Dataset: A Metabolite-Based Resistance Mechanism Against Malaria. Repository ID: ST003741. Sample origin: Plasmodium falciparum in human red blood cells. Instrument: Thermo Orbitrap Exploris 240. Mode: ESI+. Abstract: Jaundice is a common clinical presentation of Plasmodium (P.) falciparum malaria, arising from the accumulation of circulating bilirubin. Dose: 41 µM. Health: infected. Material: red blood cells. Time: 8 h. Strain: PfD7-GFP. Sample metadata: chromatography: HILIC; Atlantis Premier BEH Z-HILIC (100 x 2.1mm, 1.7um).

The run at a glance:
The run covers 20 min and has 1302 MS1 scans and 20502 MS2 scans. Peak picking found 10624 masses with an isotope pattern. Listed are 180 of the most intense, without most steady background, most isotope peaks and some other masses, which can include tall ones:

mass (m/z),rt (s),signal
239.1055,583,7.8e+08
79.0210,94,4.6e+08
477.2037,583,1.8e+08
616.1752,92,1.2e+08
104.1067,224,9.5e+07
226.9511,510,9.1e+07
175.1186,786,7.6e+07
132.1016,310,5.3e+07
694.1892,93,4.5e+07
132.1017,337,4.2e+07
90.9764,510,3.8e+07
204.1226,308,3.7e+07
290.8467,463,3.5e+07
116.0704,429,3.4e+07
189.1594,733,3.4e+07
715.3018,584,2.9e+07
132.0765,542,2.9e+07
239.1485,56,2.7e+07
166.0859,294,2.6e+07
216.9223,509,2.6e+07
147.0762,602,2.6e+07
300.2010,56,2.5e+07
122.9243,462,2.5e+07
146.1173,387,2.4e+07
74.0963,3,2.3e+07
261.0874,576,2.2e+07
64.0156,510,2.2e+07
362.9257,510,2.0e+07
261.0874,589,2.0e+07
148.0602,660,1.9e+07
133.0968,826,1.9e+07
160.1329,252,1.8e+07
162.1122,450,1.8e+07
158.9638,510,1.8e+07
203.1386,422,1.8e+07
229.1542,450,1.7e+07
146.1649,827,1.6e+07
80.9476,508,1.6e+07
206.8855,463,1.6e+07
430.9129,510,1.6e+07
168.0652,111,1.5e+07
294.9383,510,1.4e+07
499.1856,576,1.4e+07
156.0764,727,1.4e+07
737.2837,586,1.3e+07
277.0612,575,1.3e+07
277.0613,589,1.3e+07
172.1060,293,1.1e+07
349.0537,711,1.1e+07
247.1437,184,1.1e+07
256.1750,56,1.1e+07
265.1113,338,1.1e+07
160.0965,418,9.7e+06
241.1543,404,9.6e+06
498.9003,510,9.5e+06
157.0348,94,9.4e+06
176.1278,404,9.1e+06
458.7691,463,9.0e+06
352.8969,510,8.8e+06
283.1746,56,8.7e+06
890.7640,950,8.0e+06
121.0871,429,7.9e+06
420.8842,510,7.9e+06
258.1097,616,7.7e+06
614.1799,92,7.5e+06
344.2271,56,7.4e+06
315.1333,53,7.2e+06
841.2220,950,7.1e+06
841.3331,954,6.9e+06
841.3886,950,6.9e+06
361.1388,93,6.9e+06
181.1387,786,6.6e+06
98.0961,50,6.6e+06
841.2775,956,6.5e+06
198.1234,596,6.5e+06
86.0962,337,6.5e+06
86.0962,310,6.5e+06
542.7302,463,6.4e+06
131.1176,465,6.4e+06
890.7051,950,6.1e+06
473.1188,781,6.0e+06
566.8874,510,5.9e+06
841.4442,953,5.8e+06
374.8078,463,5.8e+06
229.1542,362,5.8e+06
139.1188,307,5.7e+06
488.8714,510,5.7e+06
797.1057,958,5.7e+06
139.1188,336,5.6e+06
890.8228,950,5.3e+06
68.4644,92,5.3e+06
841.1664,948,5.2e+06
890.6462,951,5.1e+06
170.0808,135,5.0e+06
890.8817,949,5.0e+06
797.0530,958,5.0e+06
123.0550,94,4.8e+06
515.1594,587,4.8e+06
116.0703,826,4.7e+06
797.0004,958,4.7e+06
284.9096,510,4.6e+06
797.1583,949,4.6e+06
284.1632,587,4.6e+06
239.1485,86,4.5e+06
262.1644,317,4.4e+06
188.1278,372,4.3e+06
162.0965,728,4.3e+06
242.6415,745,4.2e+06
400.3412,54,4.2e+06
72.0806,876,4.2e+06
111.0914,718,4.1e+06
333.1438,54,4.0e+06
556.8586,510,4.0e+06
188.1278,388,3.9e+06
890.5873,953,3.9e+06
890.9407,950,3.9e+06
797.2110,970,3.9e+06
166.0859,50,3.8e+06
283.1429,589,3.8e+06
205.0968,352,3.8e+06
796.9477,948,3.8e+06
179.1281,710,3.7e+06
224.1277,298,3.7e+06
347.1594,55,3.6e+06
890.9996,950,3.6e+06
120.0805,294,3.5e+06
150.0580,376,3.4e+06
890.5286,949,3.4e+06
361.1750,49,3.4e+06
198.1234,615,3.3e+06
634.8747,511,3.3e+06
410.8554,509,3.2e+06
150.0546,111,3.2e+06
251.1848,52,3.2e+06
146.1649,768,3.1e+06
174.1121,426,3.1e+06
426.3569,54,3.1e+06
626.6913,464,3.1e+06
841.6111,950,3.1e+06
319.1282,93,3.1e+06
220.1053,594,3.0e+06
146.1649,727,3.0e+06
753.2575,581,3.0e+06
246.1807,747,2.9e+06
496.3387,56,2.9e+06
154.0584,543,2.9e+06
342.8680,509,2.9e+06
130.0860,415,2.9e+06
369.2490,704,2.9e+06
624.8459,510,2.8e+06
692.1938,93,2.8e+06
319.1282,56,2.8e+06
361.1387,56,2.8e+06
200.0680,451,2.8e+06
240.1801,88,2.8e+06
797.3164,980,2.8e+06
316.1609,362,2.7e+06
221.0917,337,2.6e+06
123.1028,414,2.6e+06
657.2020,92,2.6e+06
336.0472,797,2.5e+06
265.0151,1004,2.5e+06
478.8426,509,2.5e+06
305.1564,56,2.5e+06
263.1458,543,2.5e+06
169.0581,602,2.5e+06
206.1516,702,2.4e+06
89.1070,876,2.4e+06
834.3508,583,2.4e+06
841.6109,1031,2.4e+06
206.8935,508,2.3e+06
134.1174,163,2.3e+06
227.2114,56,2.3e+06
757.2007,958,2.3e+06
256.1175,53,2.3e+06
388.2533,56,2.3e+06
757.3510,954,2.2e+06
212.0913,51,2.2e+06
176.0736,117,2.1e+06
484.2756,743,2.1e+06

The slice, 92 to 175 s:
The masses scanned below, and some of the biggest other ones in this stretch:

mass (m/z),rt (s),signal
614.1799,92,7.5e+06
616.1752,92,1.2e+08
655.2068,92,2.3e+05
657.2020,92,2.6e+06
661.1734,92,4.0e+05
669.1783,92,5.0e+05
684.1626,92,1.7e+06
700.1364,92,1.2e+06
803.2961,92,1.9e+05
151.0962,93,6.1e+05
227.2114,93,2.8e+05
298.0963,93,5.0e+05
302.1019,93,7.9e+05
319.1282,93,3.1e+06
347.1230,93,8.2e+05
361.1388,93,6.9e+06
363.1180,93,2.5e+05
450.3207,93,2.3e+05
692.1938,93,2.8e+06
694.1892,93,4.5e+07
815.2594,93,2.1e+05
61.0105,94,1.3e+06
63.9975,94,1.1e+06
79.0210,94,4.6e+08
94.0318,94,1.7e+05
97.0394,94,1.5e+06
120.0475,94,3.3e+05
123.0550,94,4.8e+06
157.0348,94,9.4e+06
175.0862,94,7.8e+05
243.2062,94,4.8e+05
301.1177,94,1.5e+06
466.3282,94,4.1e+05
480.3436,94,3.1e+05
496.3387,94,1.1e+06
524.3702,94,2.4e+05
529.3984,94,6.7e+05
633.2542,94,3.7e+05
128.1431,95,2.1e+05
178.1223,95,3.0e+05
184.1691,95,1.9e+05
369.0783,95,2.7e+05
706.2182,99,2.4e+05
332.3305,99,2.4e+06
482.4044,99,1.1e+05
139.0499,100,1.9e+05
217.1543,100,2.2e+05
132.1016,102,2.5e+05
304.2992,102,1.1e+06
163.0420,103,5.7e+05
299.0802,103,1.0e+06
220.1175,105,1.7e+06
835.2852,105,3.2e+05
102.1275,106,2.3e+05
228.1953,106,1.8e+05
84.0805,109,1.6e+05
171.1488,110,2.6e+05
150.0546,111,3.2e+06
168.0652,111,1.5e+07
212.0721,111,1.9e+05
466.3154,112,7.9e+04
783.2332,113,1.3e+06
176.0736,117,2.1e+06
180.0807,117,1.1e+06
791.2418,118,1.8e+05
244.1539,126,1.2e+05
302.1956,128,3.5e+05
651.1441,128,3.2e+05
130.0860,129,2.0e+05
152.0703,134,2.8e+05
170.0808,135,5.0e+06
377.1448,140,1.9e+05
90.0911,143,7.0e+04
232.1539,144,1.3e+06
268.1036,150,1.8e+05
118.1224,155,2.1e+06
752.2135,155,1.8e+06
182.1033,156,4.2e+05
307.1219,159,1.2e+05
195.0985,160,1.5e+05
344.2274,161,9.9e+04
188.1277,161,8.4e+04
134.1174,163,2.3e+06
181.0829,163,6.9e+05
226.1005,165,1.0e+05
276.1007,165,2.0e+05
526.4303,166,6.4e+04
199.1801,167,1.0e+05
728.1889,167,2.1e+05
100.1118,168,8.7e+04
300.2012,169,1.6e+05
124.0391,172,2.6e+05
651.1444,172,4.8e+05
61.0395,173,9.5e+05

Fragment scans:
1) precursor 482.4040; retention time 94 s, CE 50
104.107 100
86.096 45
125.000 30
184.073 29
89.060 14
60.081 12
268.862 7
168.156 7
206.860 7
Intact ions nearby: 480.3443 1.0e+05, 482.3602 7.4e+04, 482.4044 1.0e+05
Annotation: Ion formula probably C25H56NO7+.

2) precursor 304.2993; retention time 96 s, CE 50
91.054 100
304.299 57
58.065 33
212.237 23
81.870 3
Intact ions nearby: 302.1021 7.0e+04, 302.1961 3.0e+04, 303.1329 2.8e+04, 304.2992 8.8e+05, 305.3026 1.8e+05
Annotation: [M]+ of C21H38N: Benzododecinium, CCCCCCCCCCCC[N+](C)(C)Cc1ccccc1, or an isomer much like it.
Fragment ions:
  m/z 304.299 C21H38N+ precursor
  m/z 212.237 C14H30N+ (C7H8 lost)
  m/z 91.054 C7H7+
  m/z 58.065 C3H8N+

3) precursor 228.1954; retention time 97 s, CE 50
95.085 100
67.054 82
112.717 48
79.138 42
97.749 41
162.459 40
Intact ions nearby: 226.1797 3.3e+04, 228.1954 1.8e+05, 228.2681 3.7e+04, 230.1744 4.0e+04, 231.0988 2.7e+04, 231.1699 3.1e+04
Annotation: Ion formula C13H26NO2+; adduct and structure open.
Fragment ions:
  m/z 95.085 C7H11+
  m/z 67.054 C5H7+

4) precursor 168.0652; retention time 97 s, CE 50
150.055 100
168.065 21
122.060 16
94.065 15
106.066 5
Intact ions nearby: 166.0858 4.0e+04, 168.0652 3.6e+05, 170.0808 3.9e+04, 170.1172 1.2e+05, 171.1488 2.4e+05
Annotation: C8H10NO3+; most likely C8H9NO3 as [M+H]+. No structure assigned. Class: Pyridines and derivatives.
Fragment ions:
  m/z 168.065 C8H10NO3+ precursor
  m/z 150.055 C8H8NO2+ (H2O lost)
  m/z 122.060 C7H8NO+ (CH2O2 lost)
  m/z 106.066 C7H8N+ (CH2O3 lost)
  m/z 94.065 C6H8N+ (C2H2O3 lost)
Candidates for C8H9NO3 [M+H]+, with the chance of each:
  Pyridoxal, Cc1ncc(CO)c(C=O)c1O (15%)
  something else (85%)

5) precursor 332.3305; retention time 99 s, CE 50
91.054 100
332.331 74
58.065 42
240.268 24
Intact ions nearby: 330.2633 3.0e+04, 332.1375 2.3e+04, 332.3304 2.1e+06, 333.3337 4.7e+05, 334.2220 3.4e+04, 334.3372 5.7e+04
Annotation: [M]+ of C23H42N: Benzyl-dimethyl-tetradecylammonium, CCCCCCCCCCCCCC[N+](C)(C)Cc1ccccc1, or an isomer much like it. Class: Benzene and substituted derivatives.
Fragment ions:
  m/z 332.331 C23H42N+ precursor
  m/z 240.268 C16H34N+ (C7H8 lost)
  m/z 91.054 C7H7+
  m/z 58.065 C3H8N+

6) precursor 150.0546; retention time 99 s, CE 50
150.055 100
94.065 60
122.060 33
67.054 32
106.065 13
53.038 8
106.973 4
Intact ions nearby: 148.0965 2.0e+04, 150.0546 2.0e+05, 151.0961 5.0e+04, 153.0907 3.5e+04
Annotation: Comes out with scan 4, and together they fit one molecule, C8H9NO3, as [M+H]+ there and [M+H-H2O]+ here. The ion is then C8H8NO2+.
Fragment ions:
  m/z 150.055 C8H8NO2+ precursor
  m/z 122.060 C7H8NO+ (CO lost)
  m/z 106.065 C7H8N+ (CO2 lost)
  m/z 94.065 C6H8N+ (C2O2 lost)
  m/z 67.054 C5H7+ (C3HNO2 lost)
  m/z 53.038 C4H5+ (C4H3NO2 lost)

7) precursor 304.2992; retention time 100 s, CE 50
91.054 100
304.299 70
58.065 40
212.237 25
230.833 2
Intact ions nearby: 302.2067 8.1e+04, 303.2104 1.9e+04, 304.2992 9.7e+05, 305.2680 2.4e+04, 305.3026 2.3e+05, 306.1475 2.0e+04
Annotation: [M]+ of C21H38N: Benzododecinium, CCCCCCCCCCCC[N+](C)(C)Cc1ccccc1, or an isomer much like it. Class: Benzene and substituted derivatives.
Fragment ions:
  m/z 304.299 C21H38N+ precursor
  m/z 212.237 C14H30N+ (C7H8 lost)
  m/z 91.054 C7H7+
  m/z 58.065 C3H8N+

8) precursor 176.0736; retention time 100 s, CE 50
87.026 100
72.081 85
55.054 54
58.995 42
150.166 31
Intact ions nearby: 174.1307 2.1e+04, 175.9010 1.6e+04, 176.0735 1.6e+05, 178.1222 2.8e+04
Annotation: C7H14NO2S+; most likely C7H13NO2S as [M+H]+. No structure assigned.
Fragment ions:
  m/z 87.026 C4H7S+ (C3H7NO2 lost)
  m/z 72.081 C4H10N+
  m/z 58.995 C2H3S+
  m/z 55.054 C4H7+
Candidates for C7H13NO2S [M+H]+, with the chance of each:
  2-propyl-1,3-thiazolidine-4-carboxylic acid, CCCC1NC(C(=O)O)CS1 (14%)
  2-propan-2-yl-1,3-thiazolidine-4-carboxylic acid, CC(C)C1NC(C(=O)O)CS1 (8%)
  something else (78%)

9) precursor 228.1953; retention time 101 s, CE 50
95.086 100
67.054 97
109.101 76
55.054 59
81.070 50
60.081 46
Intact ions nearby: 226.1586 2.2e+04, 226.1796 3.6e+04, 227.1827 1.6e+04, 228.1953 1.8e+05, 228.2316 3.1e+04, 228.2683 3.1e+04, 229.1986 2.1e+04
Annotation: Ion formula C13H26NO2+; adduct and structure open.
Fragment ions:
  m/z 109.101 C8H13+
  m/z 95.086 C7H11+
  m/z 81.070 C6H9+
  m/z 67.054 C5H7+
  m/z 60.081 C3H10N+
  m/z 55.054 C4H7+

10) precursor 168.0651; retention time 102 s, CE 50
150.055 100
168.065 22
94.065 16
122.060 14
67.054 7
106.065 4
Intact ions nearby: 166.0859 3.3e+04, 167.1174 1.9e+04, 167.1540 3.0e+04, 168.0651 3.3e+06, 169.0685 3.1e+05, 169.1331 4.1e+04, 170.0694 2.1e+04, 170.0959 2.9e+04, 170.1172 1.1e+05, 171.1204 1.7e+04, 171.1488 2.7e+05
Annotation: C8H10NO3+; most likely C8H9NO3 as [M+H]+. No structure assigned.
Fragment ions:
  m/z 168.065 C8H10NO3+ precursor
  m/z 150.055 C8H8NO2+ (H2O lost)
  m/z 122.060 C7H8NO+ (CH2O2 lost)
  m/z 94.065 C6H8N+ (C2H2O3 lost)
  m/z 67.054 C5H7+
Candidates for C8H9NO3 [M+H]+, with the chance of each:
  Pyridoxal, Cc1ncc(CO)c(C=O)c1O (15%)
  something else (85%)

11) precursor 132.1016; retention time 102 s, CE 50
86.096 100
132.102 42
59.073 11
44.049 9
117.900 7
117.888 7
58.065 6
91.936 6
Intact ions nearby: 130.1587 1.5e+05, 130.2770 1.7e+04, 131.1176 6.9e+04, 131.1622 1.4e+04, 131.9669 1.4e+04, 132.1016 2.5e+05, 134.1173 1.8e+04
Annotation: C6H14NO2+; most likely C6H13NO2 as [M+H]+. No structure assigned.
Fragment ions:
  m/z 132.102 C6H14NO2+ precursor
  m/z 86.096 C5H12N+ (CH2O2 lost)
  m/z 58.065 C3H8N+ (C3H6O2 lost)
  m/z 44.049 C2H6N+ (C4H8O2 lost)
Candidates for C6H13NO2 [M+H]+, with the chance of each:
  Leucine, CC(C)CC(N)C(=O)O (11%)
  Norleucine, CCCCC(N)C(=O)O (3%)
  something else (86%)

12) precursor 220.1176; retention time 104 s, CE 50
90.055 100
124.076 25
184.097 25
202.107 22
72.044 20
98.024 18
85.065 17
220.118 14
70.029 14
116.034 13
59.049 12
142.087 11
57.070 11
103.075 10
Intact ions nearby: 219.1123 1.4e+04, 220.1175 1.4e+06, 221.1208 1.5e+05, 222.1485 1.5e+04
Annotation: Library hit: pantothenic acid; C9H17NO5; [M+H]+; CC(C)(CO)C(O)C(=O)NCCC(=O)O.
Fragment ions:
  m/z 220.118 C9H18NO5+ precursor
  m/z 202.107 C9H16NO4+ (H2O lost)
  m/z 184.097 C9H14NO3+ (2 H2O lost)
  m/z 142.087 C7H12NO2+ (C2H6O3 lost)
  m/z 124.076 C7H10NO+
  m/z 116.034 C4H6NO3+ from *C(=O)NCCC(=O)O
  m/z 103.075 C5H11O2+ from *C(O)C(C)(C)CO
  m/z 98.024 C4H4NO2+
  m/z 90.055 C3H8NO2+
  m/z 85.065 C5H9O+
  m/z 72.044 C3H6NO+
  m/z 70.029 C3H4NO+
  m/z 59.049 C3H7O+
  m/z 57.070 C4H9+

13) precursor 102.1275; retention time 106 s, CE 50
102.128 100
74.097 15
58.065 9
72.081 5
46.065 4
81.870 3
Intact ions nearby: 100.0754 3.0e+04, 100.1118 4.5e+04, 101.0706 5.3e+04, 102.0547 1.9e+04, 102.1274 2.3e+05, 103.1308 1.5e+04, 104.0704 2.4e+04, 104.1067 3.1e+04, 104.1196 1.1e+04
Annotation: Ion formula C6H16N+; adduct and structure open. Class: Organonitrogen compounds.
Fragment ions:
  m/z 102.128 C6H16N+ precursor
  m/z 74.097 C4H12N+ (C2H4 lost)
  m/z 72.081 C4H10N+ (C2H6 lost)
  m/z 58.065 C3H8N+ (C3H8 lost)
  m/z 46.065 C2H8N+ (C4H8 lost)

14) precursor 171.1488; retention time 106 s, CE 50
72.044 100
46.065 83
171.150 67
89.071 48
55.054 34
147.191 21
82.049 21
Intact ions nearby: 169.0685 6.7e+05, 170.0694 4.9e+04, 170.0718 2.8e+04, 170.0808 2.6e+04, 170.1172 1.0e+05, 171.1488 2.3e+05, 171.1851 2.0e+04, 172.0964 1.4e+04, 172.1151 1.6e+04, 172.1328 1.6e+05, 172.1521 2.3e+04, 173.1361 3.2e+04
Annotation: 3-Cyclohexyl-1,1-dimethylurea, CN(C)C(=O)NC1CCCCC1; C9H18N2O, [M+H]+. No standard was run.
Fragment ions:
  m/z 171.150 C9H19N2O+ precursor
  m/z 89.071 C3H9N2O+ (C6H10 lost)
  m/z 72.044 C3H6NO+ (C6H13N lost)
  m/z 55.054 C4H7+
  m/z 46.065 C2H8N+
Candidates for C9H18N2O [M+H]+, with the chance of each:
  3-Cyclohexyl-1,1-dimethylurea, CN(C)C(=O)NC1CCCCC1 (90%)
  something else (10%)

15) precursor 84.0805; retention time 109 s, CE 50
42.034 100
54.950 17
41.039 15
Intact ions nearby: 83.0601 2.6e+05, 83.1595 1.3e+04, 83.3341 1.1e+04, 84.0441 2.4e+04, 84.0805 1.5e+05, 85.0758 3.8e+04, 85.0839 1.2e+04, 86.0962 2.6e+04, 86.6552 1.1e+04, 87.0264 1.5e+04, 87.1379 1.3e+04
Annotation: Ion formula C5H10N+; adduct and structure open. May be an in-source fragment.
Fragment ions:
  m/z 42.034 C2H4N+ (C3H6 lost)
  m/z 41.039 C3H5+ (C2H5N lost)

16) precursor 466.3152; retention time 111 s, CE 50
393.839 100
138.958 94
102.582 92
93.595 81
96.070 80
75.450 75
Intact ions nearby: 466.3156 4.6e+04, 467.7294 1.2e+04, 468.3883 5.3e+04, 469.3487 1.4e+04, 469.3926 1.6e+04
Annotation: Ion formula probably C26H44NO6+. Much of the strong signal is not assigned to this ion.

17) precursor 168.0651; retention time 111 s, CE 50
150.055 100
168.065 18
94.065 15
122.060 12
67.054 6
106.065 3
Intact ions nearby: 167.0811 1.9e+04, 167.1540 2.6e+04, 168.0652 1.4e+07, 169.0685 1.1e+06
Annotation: C8H10NO3+; most likely C8H9NO3 as [M+H]+. No structure assigned.
Fragment ions:
  m/z 168.065 C8H10NO3+ precursor
  m/z 150.055 C8H8NO2+ (H2O lost)
  m/z 122.060 C7H8NO+ (CH2O2 lost)
  m/z 94.065 C6H8N+ (C2H2O3 lost)
  m/z 67.054 C5H7+
Candidates for C8H9NO3 [M+H]+, with the chance of each:
  Pyridoxal, Cc1ncc(CO)c(C=O)c1O (15%)
  something else (85%)

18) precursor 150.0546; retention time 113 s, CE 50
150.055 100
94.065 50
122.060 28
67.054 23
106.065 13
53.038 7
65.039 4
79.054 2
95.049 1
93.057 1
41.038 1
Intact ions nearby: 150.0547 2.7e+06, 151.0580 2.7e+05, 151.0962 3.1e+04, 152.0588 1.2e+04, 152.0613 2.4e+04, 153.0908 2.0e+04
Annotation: This mass peaks at the same time as that of scan 4, and the two masses fit one molecule, C8H9NO3, as [M+H]+ there and [M+H-H2O]+ here. That would make the ion C8H8NO2+.
Fragment ions:
  m/z 150.055 C8H8NO2+ precursor
  m/z 122.060 C7H8NO+ (CO lost)
  m/z 106.065 C7H8N+ (CO2 lost)
  m/z 94.065 C6H8N+ (C2O2 lost)
  m/z 67.054 C5H7+ (C3HNO2 lost)
  m/z 65.039 C5H5+ (C3H3NO2 lost)
  m/z 53.038 C4H5+ (C4H3NO2 lost)

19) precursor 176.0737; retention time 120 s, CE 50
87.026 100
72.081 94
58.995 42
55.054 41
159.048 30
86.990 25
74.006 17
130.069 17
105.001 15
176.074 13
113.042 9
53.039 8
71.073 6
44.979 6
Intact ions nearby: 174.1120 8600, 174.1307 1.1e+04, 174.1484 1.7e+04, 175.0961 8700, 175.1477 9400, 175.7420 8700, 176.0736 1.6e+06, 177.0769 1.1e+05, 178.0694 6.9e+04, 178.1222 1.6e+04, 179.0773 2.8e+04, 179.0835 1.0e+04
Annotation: C7H14NO2S+; most likely C7H13NO2S as [M+H]+. No structure assigned.
Fragment ions:
  m/z 176.074 C7H14NO2S+ precursor
  m/z 159.048 C7H11O2S+ (NH3 lost)
  m/z 130.069 C6H12NS+ (CH2O2 lost)
  m/z 113.042 C6H9S+ (CH5NO2 lost)
  m/z 105.001 C3H5O2S+ (C4H9N lost)
  m/z 87.026 C4H7S+ (C3H7NO2 lost)
  m/z 86.990 C3H3OS+ (C4H11NO lost)
  m/z 74.006 C2H4NS+
  m/z 72.081 C4H10N+
  m/z 58.995 C2H3S+
  m/z 55.054 C4H7+
  m/z 53.039 C4H5+
  m/z 44.979 CHS+
Candidates for C7H13NO2S [M+H]+, with the chance of each:
  2-propyl-1,3-thiazolidine-4-carboxylic acid, CCCC1NC(C(=O)O)CS1 (42%)
  2-propan-2-yl-1,3-thiazolidine-4-carboxylic acid, CC(C)C1NC(C(=O)O)CS1 (15%)
  something else (43%)

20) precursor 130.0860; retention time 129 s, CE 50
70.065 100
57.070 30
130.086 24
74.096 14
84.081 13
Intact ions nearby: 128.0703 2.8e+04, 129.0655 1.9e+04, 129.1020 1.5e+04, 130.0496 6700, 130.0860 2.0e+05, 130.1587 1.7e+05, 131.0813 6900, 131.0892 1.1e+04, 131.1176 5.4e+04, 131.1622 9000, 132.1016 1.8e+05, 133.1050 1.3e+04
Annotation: C6H12NO2+; most likely C6H11NO2 as [M+H]+. No structure assigned.
Fragment ions:
  m/z 130.086 C6H12NO2+ precursor
  m/z 84.081 C5H10N+ (CH2O2 lost)
  m/z 74.096 C4H12N+ (C2O2 lost)
  m/z 70.065 C4H8N+ (C2H4O2 lost)
  m/z 57.070 C4H9+ (C2H3NO2 lost)
Candidates for C6H11NO2 [M+H]+, with the chance of each:
  O=C(O)CC1CCCN1 (5%)
  Methyl D-prolinate, COC(=O)C1CCCN1 (5%)
  something else (90%)

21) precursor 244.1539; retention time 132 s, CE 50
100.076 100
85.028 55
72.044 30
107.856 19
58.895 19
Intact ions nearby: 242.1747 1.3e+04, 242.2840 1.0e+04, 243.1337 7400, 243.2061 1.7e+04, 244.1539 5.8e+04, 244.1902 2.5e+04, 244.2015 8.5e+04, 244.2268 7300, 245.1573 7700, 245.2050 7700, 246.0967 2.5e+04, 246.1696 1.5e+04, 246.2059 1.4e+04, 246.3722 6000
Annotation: Ion formula C12H22NO4+; adduct and structure open.
Fragment ions:
  m/z 100.076 C5H10NO+
  m/z 85.028 C4H5O2+
  m/z 72.044 C3H6NO+

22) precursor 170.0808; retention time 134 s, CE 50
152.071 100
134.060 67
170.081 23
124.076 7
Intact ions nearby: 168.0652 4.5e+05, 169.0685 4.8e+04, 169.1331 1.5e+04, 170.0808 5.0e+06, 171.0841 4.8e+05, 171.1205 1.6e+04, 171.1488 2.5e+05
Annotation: Putatively pyridoxine (C8H11NO3, [M+H]+): c1(C)ncc(CO)c(CO)c1O.
Fragment ions:
  m/z 170.081 C8H12NO3+ precursor
  m/z 152.071 C8H10NO2+ (H2O lost)
  m/z 134.060 C8H8NO+ (2 H2O lost)
  m/z 124.076 C7H10NO+ (CH2O2 lost)

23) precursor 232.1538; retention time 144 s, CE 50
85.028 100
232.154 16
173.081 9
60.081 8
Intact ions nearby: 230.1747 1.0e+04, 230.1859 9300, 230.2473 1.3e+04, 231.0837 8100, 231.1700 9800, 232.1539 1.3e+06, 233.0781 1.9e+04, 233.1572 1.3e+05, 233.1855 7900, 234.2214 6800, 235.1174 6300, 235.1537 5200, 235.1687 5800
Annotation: Level 3: CAR 4:0 | C11H21NO4 | [M+H]+.
Fragment ions:
  m/z 232.154 C11H22NO4+ precursor
  m/z 173.081 C8H13O4+ (C3H9N lost)
  m/z 85.028 C4H5O2+
  m/z 60.081 C3H10N+

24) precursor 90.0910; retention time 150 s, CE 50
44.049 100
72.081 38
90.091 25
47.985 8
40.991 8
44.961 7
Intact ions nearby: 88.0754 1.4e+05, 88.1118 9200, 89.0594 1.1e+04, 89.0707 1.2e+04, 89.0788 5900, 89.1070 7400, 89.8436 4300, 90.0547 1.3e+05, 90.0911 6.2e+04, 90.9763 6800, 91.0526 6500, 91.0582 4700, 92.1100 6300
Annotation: C4H12NO+; most likely C4H11NO as [M+H]+. No structure assigned.
Fragment ions:
  m/z 90.091 C4H12NO+ precursor
  m/z 72.081 C4H10N+ (H2O lost)
  m/z 44.049 C2H6N+ (C2H6O lost)
Candidates for C4H11NO [M+H]+, with the chance of each:
  2-(ethylamino)ethanol, CCNCCO (27%)
  Dimethylethanolamine, CN(C)CCO (25%)
  3-(methylamino)propan-1-ol, CNCCCO (5%)
  something else (43%)

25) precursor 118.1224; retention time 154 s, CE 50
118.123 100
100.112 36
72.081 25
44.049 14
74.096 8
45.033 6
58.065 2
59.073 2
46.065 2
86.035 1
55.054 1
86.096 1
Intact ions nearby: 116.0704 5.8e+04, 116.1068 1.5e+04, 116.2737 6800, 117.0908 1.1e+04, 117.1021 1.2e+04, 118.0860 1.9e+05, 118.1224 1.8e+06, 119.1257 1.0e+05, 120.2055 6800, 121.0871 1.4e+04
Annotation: Level 2: N,N-Diethylethanolamine | C6H15NO | [M+H]+ | C(O)CN(CC)CC.
Fragment ions:
  m/z 118.123 C6H16NO+ precursor
  m/z 100.112 C6H14N+ (H2O lost)
  m/z 74.096 C4H12N+ (C2H4O lost)
  m/z 72.081 C4H10N+ (C2H6O lost)
  m/z 45.033 C2H5O+ (C4H11N lost)
  m/z 44.049 C2H6N+ (C4H10O lost)

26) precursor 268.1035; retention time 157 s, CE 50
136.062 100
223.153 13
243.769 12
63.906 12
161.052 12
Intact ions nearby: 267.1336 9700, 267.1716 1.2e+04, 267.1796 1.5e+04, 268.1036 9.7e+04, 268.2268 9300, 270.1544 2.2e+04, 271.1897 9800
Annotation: Ion formula C10H14N5O4+; adduct and structure open.
Fragment ions:
  m/z 136.062 C5H6N5+
Candidates for C10H13N5O4 [M+H]+, with the chance of each:
  2-(hydroxymethyl)-5-(2-imino-1H-purin-9-yl)oxolane-3,4-diol, N=c1nc2c(c[nH]1)ncn2C1OC(CO)C(O)C1O (15%)
  Adenosine, Nc1ncnc2c1ncn2C1OC(CO)C(O)C1O (6%)
  2-(6-aminopurin-9-yl)oxane-3,4,5-triol, Nc1ncnc2c1ncn2C1OCC(O)C(O)C1O (4%)
  something else (75%)

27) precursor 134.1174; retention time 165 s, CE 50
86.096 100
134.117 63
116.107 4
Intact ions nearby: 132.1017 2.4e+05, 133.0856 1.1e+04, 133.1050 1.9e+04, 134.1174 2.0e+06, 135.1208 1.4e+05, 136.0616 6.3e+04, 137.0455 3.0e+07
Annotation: Ion formula C6H16NO2+; adduct and structure open. Class: Organonitrogen compounds.
Fragment ions:
  m/z 134.117 C6H16NO2+ precursor
  m/z 116.107 C6H14NO+ (H2O lost)
  m/z 86.096 C5H12N+ (CH4O2 lost)

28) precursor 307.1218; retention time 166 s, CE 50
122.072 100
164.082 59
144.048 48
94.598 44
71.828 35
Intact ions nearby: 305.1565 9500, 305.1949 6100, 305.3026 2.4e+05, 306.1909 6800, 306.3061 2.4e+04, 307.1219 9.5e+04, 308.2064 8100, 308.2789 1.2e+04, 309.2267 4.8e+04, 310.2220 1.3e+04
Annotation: C14H19N4O2S+; most likely C14H19N4O2S as [M]+. No structure assigned.
Fragment ions:
  m/z 164.082 C8H10N3O+
  m/z 144.048 C6H10NOS+
  m/z 122.072 C6H8N3+
Candidates for C14H19N4O2S [M]+, with the chance of each:
  CC(=O)Nc1nc(C)ncc1C[n+]1csc(CCO)c1C (in silico) (20%)
  CC(=O)OCCc1sc[n+](Cc2cnc(C)nc2N)c1C (9%)
  CC(=O)Nc1ccc(C[n+]2csc(CCO)c2C)c(N)n1 (3%)
  something else (68%)

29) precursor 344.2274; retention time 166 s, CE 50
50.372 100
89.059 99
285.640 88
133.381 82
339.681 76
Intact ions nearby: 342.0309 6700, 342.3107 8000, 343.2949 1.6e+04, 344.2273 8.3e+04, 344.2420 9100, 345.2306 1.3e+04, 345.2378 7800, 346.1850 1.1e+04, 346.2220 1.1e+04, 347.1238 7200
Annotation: Ion formula probably C14H34NO8+. A better scan would help confirm this. Much of the strong signal is not assigned to this ion.

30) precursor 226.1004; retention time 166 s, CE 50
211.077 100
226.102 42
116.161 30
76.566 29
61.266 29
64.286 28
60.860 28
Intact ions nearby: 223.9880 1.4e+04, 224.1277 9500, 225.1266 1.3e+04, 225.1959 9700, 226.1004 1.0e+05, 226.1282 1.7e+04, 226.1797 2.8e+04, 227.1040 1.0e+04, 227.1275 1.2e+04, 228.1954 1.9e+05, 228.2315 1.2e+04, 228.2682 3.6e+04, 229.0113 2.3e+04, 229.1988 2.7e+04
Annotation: Ion formula C10H16N3OS+; adduct and structure open. A better scan would help confirm this. Much of the strong signal is not assigned to this ion.

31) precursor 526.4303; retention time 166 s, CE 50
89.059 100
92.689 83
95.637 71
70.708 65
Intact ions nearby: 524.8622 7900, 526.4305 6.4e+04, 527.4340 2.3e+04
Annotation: Ion formula probably C27H60NO8+. A better scan would help confirm this. Much of the strong signal is not assigned to this ion.

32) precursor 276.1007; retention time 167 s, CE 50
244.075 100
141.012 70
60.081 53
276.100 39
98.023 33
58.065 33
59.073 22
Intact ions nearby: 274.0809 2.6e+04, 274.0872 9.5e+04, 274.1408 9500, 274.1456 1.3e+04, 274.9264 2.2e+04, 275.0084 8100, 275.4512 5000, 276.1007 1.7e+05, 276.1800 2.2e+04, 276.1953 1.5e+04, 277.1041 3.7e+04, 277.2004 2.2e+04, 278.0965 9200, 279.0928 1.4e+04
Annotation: Ion formula probably C10H18N3O4S+. A better scan would help confirm this.
Fragment ions:
  m/z 276.100 C10H18N3O4S+ precursor
  m/z 244.075 C9H14N3O3S+ (CH4O lost)
  m/z 141.012 C5H5N2OS+
  m/z 98.023 C4H4NO2+
  m/z 60.081 C3H10N+
  m/z 58.065 C3H8N+

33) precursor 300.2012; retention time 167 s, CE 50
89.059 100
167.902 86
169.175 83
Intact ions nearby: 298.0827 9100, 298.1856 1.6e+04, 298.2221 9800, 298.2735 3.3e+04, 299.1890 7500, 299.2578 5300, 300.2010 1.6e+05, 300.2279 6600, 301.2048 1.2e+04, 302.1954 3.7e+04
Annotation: Ion formula probably C12H30NO7+. Another ion of the same compound would help confirm this. Much of the strong signal is not assigned to this ion.

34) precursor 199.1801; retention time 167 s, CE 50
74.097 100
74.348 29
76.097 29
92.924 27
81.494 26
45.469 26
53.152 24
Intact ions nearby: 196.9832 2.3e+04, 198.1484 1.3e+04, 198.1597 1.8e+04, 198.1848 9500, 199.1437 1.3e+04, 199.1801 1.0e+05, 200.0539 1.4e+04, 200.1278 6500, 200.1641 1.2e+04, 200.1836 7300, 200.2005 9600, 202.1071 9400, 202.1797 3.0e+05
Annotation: C11H23N2O+; most likely C11H22N2O as [M+H]+. No structure assigned. Much of the strong signal is not assigned to this ion.

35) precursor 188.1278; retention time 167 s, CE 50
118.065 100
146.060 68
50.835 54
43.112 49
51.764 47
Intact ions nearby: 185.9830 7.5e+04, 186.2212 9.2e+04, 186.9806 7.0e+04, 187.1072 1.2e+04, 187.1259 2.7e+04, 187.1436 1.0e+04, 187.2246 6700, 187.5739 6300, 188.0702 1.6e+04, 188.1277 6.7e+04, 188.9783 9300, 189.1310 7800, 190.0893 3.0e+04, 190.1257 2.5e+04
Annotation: Ion formula C9H18NO3+; adduct and structure open. A better scan would help confirm this. Much of the strong signal is not assigned to this ion.

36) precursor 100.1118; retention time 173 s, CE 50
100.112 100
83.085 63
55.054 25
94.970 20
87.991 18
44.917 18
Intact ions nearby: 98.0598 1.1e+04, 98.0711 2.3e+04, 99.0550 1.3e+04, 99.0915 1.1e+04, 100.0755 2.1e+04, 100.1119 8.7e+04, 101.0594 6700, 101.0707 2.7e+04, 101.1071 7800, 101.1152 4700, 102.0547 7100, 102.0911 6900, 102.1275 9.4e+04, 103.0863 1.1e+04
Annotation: Ion formula C6H14N+; adduct and structure open. Class: Organonitrogen compounds.
Fragment ions:
  m/z 100.112 C6H14N+ precursor
  m/z 83.085 C6H11+ (NH3 lost)
  m/z 55.054 C4H7+ (C2H7N lost)

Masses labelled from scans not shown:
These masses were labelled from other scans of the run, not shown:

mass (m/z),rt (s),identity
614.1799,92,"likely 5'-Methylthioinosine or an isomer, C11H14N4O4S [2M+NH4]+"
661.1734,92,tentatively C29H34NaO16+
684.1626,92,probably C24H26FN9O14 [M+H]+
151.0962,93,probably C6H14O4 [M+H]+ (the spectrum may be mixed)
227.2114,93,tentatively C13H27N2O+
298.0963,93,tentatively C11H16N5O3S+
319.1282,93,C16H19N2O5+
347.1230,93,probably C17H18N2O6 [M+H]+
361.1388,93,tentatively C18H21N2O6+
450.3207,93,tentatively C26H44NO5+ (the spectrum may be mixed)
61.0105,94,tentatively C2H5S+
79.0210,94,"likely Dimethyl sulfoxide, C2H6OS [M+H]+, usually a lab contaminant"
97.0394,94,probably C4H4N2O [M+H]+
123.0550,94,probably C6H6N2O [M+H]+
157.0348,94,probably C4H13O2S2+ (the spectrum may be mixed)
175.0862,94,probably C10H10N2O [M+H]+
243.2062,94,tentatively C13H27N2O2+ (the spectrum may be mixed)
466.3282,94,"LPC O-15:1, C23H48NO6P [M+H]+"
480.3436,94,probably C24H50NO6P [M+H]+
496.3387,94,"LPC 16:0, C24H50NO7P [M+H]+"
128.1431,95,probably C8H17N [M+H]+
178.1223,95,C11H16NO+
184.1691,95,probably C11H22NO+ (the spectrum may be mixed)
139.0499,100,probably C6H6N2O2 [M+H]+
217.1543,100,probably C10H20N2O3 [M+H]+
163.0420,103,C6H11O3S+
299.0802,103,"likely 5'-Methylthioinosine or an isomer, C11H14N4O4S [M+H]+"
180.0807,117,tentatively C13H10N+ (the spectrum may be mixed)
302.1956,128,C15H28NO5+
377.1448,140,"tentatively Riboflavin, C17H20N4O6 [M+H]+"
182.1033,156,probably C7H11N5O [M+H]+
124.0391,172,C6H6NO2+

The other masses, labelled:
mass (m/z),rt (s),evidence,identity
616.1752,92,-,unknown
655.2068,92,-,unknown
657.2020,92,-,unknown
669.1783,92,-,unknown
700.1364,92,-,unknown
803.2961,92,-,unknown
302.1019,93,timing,probably [M+H-NH3]+ of the molecule that gives 319.1282 (C16H18N2O5)
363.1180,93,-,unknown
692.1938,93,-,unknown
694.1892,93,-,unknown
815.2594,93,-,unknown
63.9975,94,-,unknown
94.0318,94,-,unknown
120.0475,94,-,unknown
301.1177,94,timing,probably [M+H-H2O]+ of the molecule that gives 319.1282 (C16H18N2O5)
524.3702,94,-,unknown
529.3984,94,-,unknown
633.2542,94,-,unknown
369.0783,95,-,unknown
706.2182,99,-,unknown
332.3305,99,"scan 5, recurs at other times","Benzyl-dimethyl-tetradecylammonium or an isomer, C23H42N [M]+, usually a lab contaminant (perhaps background, or a peak's tail)"
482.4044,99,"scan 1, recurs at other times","tentatively C25H56NO7+ (perhaps background, or a peak's tail)"
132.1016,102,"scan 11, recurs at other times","probably C6H13NO2 [M+H]+ (perhaps background, or a peak's tail)"
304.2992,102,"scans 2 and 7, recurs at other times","Benzododecinium or an isomer, C21H38N [M]+, usually a lab contaminant (perhaps background, or a peak's tail)"
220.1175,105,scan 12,"putatively pantothenic acid, C9H17NO5 [M+H]+"
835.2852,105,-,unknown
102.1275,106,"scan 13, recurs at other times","C6H16N+ (perhaps background, or a peak's tail)"
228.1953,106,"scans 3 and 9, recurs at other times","C13H26NO2+ (perhaps background, or a peak's tail)"
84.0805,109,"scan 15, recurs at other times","C5H10N+ (perhaps background, or a peak's tail)"
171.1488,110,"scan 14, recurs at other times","3-Cyclohexyl-1,1-dimethylurea, C9H18N2O [M+H]+ (perhaps background, or a peak's tail)"
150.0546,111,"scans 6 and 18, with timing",probably [M+H-H2O]+ of the molecule that gives 168.0652 (C8H9NO3)
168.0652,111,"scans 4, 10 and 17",probably C8H9NO3 [M+H]+
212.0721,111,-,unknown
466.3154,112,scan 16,tentatively C26H44NO6+ (the spectrum may be mixed)
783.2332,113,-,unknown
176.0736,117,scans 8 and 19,probably C7H13NO2S [M+H]+
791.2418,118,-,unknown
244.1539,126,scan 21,C12H22NO4+
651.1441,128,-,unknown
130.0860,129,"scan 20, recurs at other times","probably C6H11NO2 [M+H]+ (perhaps background, or a peak's tail)"
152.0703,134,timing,probably [M+H-H2O]+ of the molecule that gives 170.0808 (putatively pyridoxine)
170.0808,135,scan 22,"putatively pyridoxine, C8H11NO3 [M+H]+"
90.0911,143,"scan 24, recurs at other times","probably C4H11NO [M+H]+ (perhaps background, or a peak's tail)"
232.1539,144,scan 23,"CAR 4:0, C11H21NO4 [M+H]+"
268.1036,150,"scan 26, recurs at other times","C10H14N5O4+ (perhaps background, or a peak's tail)"
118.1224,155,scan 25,"putatively N,N-Diethylethanolamine, C6H15NO [M+H]+, usually a lab contaminant"
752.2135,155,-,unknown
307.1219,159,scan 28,probably C14H19N4O2S [M]+
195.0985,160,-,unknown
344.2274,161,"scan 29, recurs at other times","tentatively C14H34NO8+ (the spectrum may be mixed) (perhaps background, or a peak's tail)"
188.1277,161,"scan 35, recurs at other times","probably C9H18NO3+ (the spectrum may be mixed) (perhaps background, or a peak's tail)"
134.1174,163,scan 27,C6H16NO2+
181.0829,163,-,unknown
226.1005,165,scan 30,probably C10H16N3OS+ (the spectrum may be mixed)
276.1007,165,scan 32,tentatively C10H18N3O4S+
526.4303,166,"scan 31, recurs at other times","tentatively C27H60NO8+ (the spectrum may be mixed) (perhaps background, or a peak's tail)"
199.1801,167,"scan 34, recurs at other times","probably C11H22N2O [M+H]+ (the spectrum may be mixed) (perhaps background, or a peak's tail)"
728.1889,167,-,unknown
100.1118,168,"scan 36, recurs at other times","C6H14N+ (perhaps background, or a peak's tail)"
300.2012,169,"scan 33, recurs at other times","tentatively C12H30NO7+ (the spectrum may be mixed) (perhaps background, or a peak's tail)"
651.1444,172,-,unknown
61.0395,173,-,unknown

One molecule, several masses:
- At 93 s, 3 masses probably come from one molecule, C16H18N2O5: 319.1282 [M+H]+, 301.1177 [M+H-H2O]+ and 302.1019 [M+H-NH3]+.
- At 111 s, 2 masses probably come from one molecule, C8H9NO3: 168.0652 [M+H]+ and 150.0546 [M+H-H2O]+.
- At 135 s, 2 masses probably come from one molecule, putatively pyridoxine (C8H11NO3): 170.0808 [M+H]+ and 152.0703 [M+H-H2O]+.